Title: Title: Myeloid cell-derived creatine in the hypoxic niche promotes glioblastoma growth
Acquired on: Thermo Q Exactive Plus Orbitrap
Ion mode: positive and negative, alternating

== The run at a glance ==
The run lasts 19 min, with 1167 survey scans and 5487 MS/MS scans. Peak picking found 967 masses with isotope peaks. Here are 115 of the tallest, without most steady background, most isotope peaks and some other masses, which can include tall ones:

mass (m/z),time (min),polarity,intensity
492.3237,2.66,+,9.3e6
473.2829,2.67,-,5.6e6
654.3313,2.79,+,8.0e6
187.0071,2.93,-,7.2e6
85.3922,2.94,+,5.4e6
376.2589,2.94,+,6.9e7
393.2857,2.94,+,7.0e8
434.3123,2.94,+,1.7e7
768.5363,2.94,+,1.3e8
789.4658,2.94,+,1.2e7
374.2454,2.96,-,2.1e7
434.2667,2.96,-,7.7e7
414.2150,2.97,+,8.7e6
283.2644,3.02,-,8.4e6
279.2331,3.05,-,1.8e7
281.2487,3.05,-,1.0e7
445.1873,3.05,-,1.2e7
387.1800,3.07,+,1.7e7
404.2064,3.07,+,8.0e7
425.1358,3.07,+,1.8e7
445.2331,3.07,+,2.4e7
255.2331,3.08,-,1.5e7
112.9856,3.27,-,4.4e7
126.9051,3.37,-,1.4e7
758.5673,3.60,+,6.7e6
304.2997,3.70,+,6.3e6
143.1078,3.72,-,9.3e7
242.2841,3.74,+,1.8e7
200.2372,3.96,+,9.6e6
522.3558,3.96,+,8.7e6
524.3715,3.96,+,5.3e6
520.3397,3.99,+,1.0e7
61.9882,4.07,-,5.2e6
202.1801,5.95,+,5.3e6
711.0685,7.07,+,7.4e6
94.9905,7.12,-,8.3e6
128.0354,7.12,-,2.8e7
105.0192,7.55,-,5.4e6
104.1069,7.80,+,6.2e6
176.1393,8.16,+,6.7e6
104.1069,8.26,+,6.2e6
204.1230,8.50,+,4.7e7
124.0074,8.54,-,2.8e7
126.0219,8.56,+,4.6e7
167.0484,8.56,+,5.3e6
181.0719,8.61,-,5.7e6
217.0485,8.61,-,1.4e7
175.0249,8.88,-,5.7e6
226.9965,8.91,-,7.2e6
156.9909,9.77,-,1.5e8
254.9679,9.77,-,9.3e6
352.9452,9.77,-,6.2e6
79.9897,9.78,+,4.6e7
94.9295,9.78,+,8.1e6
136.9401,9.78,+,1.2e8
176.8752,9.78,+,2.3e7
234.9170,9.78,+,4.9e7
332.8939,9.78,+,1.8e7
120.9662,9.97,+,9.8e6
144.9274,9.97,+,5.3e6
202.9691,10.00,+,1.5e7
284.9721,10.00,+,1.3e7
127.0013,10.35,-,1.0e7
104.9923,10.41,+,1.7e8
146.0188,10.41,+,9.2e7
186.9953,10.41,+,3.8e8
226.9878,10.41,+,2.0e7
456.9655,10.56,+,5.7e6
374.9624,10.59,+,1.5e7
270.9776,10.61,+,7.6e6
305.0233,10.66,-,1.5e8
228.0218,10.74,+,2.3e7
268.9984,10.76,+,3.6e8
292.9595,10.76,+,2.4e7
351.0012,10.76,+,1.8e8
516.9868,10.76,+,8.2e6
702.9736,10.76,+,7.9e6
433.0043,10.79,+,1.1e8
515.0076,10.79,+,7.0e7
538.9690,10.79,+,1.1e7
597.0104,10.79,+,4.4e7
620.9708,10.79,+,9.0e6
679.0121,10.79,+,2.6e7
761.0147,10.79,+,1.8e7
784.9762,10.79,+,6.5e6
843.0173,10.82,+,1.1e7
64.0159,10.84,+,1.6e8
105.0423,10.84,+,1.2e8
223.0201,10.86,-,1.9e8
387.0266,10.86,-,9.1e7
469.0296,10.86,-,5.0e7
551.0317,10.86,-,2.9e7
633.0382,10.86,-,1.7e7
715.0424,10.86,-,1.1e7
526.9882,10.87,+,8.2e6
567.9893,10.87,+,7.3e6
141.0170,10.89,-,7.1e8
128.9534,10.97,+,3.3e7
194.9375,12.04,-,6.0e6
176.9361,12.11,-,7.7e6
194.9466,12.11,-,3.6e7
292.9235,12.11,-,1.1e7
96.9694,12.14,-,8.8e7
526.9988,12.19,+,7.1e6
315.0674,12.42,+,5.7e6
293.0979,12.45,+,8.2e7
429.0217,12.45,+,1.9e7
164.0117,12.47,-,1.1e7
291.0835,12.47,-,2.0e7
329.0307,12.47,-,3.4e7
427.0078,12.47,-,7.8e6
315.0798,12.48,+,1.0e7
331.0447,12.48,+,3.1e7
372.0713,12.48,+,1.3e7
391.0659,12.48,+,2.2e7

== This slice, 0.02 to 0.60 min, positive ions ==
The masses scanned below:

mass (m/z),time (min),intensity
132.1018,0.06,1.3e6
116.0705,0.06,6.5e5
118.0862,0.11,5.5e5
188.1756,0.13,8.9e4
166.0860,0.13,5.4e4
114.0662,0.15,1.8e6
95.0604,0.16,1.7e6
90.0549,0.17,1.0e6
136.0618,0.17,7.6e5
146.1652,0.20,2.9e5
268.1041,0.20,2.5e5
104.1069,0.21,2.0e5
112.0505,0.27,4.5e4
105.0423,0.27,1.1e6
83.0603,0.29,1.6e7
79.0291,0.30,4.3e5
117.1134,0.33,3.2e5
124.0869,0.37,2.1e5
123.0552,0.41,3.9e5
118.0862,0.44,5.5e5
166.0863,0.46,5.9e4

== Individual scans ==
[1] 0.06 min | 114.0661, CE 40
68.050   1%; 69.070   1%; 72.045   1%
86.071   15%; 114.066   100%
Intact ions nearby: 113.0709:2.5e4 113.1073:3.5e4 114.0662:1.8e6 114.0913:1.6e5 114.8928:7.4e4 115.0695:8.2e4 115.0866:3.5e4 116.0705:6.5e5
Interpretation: Ion C4H8N3O+, likely [M+H]+ of C4H7N3O; structure open. Confidence 0.89.
Ranked candidates for C4H7N3O [M+H]+:
  Creatinine, Cn1cc(O)nc1N: 0.14
  other: 0.86
Fragment ions:
  114.066: C4H8N3O+ precursor
  86.071: C3H8N3+ (CO lost)
  72.045: C3H6NO+ (CH2N2 lost)

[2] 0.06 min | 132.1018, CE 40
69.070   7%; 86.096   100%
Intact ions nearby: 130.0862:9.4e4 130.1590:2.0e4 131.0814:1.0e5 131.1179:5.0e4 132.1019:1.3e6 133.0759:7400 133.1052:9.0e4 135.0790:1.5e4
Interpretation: Tentatively Isoleucine, CCC(C)C(N)C(=O)O or a related isomer (C6H13NO2, [M+H]+). Confidence 0.53. Class: Carboxylic acids and derivatives.
Fragment ions:
  86.096: C5H12N+ (CH2O2 lost)
  69.070: C5H9+ (CH5NO2 lost)

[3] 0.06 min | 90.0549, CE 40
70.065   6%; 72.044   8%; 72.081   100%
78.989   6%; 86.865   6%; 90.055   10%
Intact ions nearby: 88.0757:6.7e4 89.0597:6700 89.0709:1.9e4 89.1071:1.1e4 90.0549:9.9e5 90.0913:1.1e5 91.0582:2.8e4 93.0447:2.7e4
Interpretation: The ion is C3H8NO2+. Some main peaks are unassigned, so the spectrum may be mixed.

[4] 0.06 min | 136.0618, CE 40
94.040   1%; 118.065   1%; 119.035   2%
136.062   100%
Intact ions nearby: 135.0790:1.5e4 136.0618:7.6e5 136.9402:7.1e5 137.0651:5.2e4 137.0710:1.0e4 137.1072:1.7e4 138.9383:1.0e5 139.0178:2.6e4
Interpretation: The ion is C5H6N5+. Confidence 1.00.
Fragment ions:
  136.062: C5H6N5+ precursor
  119.035: C5H3N4+ (NH3 lost)
  94.040: C4H4N3+ (CH2N2 lost)

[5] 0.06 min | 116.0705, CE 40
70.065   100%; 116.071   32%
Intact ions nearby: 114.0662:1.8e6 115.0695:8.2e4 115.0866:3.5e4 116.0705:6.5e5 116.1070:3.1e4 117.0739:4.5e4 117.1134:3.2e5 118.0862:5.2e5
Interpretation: Tentatively Proline, O=C(O)C1CCCN1 (C5H9NO2, [M+H]+). Confidence 0.61. Class: Carboxylic acids and derivatives.
Ranked candidates for C5H9NO2 [M+H]+:
  Proline, O=C(O)C1CCCN1: 0.61
  other: 0.39
Fragment ions:
  116.071: C5H10NO2+ precursor
  70.065: C4H8N+ (CH2O2 lost)

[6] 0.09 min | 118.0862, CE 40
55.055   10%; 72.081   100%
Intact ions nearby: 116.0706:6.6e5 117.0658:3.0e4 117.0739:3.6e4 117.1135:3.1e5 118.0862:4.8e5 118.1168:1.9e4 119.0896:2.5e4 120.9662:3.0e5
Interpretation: The ion is C5H12NO2+. Confidence 1.00. Class: Carboxylic acids and derivatives.
Fragment ions:
  72.081: C4H10N+ (CH2O2 lost)
  55.055: C4H7+ (CH5NO2 lost)

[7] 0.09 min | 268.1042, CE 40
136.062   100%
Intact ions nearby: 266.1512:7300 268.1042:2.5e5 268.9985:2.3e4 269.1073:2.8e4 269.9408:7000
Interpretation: The ion is C10H14N5O4+. Confidence 0.99.
Ranked candidates for C10H13N5O4 [M+H]+:
  2-(hydroxymethyl)-5-(2-imino-1H-purin-9-yl)oxolane-3,4-diol, N=c1nc2c(c[nH]1)ncn2C1OC(CO)C(O)C1O: 0.14
  Adenosine, Nc1ncnc2c1ncn2C1OC(CO)C(O)C1O: 0.07
  2-(6-aminopurin-9-yl)oxane-3,4,5-triol, Nc1ncnc2c1ncn2C1OCC(O)C(O)C1O: 0.04
  other: 0.75
Fragment ions:
  136.062: C5H6N5+

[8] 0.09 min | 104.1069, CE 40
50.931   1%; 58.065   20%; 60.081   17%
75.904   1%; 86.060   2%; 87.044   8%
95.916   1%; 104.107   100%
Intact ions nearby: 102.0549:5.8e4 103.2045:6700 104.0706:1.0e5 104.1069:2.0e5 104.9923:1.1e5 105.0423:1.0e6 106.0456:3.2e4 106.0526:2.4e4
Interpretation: The ion is C5H14NO+. Confidence 1.00. Class: Organonitrogen compounds.
Fragment ions:
  104.107: C5H14NO+ precursor
  60.081: C3H10N+ (C2H4O lost)
  58.065: C3H8N+ (C2H6O lost)

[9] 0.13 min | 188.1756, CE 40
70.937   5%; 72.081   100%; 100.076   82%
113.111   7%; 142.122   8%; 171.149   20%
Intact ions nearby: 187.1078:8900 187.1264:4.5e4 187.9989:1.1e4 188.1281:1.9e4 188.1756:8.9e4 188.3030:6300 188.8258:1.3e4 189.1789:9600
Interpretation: [M+H]+ of C9H21N3O; probably N8-Acetylspermidine, CC(=O)NCCCCNCCCN or a near isomer. Confidence 0.70.
Fragment ions:
  171.149: C9H19N2O+ (NH3 lost)
  142.122: C8H16NO+ (CH6N2 lost)
  100.076: C5H10NO+ (C4H12N2 lost)
  72.081: C4H10N+

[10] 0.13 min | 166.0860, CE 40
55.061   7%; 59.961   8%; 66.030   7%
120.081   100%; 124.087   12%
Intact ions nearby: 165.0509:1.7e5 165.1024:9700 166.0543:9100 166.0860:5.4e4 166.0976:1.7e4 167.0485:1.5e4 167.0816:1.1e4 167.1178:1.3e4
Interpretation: Ion C9H12NO2+, likely [M+H]+ of C9H11NO2; structure open. Confidence 0.93.
Ranked candidates for C9H11NO2 [M+H]+:
  Phenylalanine, NC(Cc1ccccc1)C(=O)O: 0.30
  other: 0.70
Fragment ions:
  120.081: C8H10N+ (CH2O2 lost)

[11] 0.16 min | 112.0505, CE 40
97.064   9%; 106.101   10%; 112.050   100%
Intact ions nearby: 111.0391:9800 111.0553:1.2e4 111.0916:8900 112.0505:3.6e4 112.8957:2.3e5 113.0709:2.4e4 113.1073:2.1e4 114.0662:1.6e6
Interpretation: The ion is C4H6N3O+. A better scan would help confirm this.

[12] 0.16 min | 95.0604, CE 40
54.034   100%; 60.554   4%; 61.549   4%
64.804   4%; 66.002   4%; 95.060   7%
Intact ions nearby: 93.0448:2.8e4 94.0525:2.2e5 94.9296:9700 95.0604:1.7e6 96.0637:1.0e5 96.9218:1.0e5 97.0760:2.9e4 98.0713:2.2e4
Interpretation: The ion is C5H7N2+. A better scan would help confirm this. Confidence 0.97.
Fragment ions:
  95.060: C5H7N2+ precursor
  54.034: C3H4N+ (C2H3N lost)

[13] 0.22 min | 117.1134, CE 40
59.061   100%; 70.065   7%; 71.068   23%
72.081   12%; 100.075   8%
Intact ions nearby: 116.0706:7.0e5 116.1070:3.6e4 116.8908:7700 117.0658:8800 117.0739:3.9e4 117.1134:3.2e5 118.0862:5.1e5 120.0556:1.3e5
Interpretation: The ion is C4H13N4+. Confidence 1.00.
Fragment ions:
  59.061: C2H7N2+ (C2H6N2 lost)

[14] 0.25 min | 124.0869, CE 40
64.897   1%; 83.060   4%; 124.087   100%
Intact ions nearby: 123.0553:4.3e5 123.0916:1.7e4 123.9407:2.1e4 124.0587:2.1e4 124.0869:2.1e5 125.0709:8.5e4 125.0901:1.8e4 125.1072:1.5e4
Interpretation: The ion is C6H10N3+. A better scan would help confirm this. Confidence 0.98.
Fragment ions:
  124.087: C6H10N3+ precursor
  83.060: C4H7N2+ (C2H3N lost)

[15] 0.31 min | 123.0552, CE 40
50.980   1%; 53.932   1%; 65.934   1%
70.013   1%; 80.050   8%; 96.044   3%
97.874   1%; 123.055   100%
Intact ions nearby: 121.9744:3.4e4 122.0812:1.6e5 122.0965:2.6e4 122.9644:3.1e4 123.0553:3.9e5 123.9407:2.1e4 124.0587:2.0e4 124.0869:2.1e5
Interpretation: Tentatively Nicotinamide, NC(=O)c1cccnc1 (C6H6N2O, [M+H]+). Confidence 0.61.
Ranked candidates for C6H6N2O [M+H]+:
  Nicotinamide, NC(=O)c1cccnc1: 0.61
  Isonicotinamide, NC(=O)c1ccncc1: 0.33
  other: 0.06
Fragment ions:
  123.055: C6H7N2O+ precursor
  96.044: C5H6NO+ (HCN lost)
  80.050: C5H6N+ (HNCO lost)

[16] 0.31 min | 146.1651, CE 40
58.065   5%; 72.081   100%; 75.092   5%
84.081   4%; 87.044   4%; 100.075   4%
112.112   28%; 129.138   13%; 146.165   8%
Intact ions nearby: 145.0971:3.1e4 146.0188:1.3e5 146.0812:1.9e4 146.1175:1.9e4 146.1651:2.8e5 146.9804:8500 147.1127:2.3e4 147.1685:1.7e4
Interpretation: spermidine, C7H19N3, [M+H]+, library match (level 2). SMILES C(CCN)CNCCCN.
Fragment ions:
  146.165: C7H20N3+ precursor
  129.138: C7H17N2+ (NH3 lost)
  75.092: C3H11N2+ (C4H9N lost)
  72.081: C4H10N+ (C3H10N2 lost)
  58.065: C3H8N+ (C4H12N2 lost)

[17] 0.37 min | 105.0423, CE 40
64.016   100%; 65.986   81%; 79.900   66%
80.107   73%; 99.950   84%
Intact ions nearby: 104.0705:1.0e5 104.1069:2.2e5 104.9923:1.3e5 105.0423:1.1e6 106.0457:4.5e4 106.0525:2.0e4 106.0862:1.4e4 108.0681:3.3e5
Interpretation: Best ion formula, uncertain: C4H6N2Na+.

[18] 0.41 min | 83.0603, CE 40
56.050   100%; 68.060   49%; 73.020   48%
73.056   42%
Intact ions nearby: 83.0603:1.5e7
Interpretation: Ion C4H7N2+, likely [M+H]+ of C4H6N2; structure open. Some main peaks are unassigned, so the spectrum may be mixed.

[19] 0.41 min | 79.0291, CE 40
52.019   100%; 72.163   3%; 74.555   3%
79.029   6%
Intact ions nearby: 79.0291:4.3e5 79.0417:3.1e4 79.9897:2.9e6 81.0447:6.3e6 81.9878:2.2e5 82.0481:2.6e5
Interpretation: Ion C4H3N2+, likely [M+H]+ of C4H2N2; structure open. A better scan would help confirm this. Confidence 0.76.
Fragment ions:
  79.029: C4H3N2+ precursor
  52.019: C3H2N+ (HCN lost)

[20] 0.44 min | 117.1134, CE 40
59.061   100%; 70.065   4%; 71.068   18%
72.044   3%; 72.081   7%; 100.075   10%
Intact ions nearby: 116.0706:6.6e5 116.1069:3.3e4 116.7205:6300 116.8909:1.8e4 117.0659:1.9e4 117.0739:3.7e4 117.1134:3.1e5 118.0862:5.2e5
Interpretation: The ion is C4H13N4+. Confidence 1.00. Class: Organonitrogen compounds.
Fragment ions:
  59.061: C2H7N2+ (C2H6N2 lost)

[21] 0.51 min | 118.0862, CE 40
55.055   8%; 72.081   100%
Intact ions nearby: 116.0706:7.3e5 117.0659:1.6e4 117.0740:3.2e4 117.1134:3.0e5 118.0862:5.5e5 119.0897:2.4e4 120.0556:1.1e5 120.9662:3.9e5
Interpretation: The ion is C5H12NO2+. Confidence 1.00. Class: Carboxylic acids and derivatives.
Fragment ions:
  72.081: C4H10N+ (CH2O2 lost)
  55.055: C4H7+ (CH5NO2 lost)

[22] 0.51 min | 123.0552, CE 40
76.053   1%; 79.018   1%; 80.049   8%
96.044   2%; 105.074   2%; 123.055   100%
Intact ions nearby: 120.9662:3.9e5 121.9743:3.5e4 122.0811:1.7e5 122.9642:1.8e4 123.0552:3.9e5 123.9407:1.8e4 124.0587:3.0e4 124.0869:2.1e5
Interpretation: Ion C6H7N2O+, likely [M+H]+ of C6H6N2O; structure open. Confidence 0.96.
Fragment ions:
  123.055: C6H7N2O+ precursor
  96.044: C5H6NO+ (HCN lost)
  80.049: C5H6N+ (HNCO lost)
  79.018: C5H3O+ (CH4N2 lost)

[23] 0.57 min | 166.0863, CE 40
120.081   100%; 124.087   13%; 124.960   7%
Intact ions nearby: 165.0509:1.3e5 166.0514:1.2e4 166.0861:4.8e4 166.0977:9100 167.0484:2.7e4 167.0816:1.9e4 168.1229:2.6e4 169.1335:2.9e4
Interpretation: Ion C9H12NO2+, likely [M+H]+ of C9H11NO2; structure open. Confidence 0.90.
Ranked candidates for C9H11NO2 [M+H]+:
  Phenylalanine, NC(Cc1ccccc1)C(=O)O: 0.11
  other: 0.89
Fragment ions:
  120.081: C8H10N+ (CH2O2 lost)

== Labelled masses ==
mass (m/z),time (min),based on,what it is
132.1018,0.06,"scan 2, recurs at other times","tentatively Isoleucine or an isomer, C6H13NO2 [M+H]+ (perhaps background, or a peak's tail)"
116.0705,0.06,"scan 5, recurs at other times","tentatively Proline, C5H9NO2 [M+H]+ (perhaps background, or a peak's tail)"
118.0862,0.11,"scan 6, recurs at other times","C5H12NO2+ (perhaps background, or a peak's tail)"
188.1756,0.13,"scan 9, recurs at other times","likely N8-Acetylspermidine or an isomer, C9H21N3O [M+H]+ (perhaps background, or a peak's tail)"
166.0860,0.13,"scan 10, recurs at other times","probably C9H11NO2 [M+H]+ (perhaps background, or a peak's tail)"
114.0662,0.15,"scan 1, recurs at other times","probably C4H7N3O [M+H]+ (perhaps background, or a peak's tail)"
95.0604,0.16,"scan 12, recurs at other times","probably C5H7N2+ (perhaps background, or a peak's tail)"
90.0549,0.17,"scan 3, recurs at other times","probably C3H8NO2+ (the spectrum may be mixed) (perhaps background, or a peak's tail)"
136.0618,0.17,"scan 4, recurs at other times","C5H6N5+ (perhaps background, or a peak's tail)"
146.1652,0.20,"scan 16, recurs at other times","putatively spermidine, C7H19N3 [M+H]+ (perhaps background, or a peak's tail)"
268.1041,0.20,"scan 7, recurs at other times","C10H14N5O4+ (perhaps background, or a peak's tail)"
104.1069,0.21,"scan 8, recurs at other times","C5H14NO+ (perhaps background, or a peak's tail)"
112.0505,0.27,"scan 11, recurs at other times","probably C4H6N3O+ (perhaps background, or a peak's tail)"
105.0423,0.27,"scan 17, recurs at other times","tentatively C4H6N2Na+ (perhaps background, or a peak's tail)"
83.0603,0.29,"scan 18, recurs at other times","probably C4H6N2 [M+H]+ (the spectrum may be mixed) (perhaps background, or a peak's tail)"
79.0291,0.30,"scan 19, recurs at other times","probably C4H2N2 [M+H]+ (perhaps background, or a peak's tail)"
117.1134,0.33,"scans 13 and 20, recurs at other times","C4H13N4+ (perhaps background, or a peak's tail)"
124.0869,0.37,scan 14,probably C6H10N3+
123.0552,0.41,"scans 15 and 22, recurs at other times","tentatively Nicotinamide, C6H6N2O [M+H]+ (perhaps background, or a peak's tail)"
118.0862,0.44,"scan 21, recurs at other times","C5H12NO2+ (perhaps background, or a peak's tail)"
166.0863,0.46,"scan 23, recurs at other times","probably C9H11NO2 [M+H]+ (perhaps background, or a peak's tail)"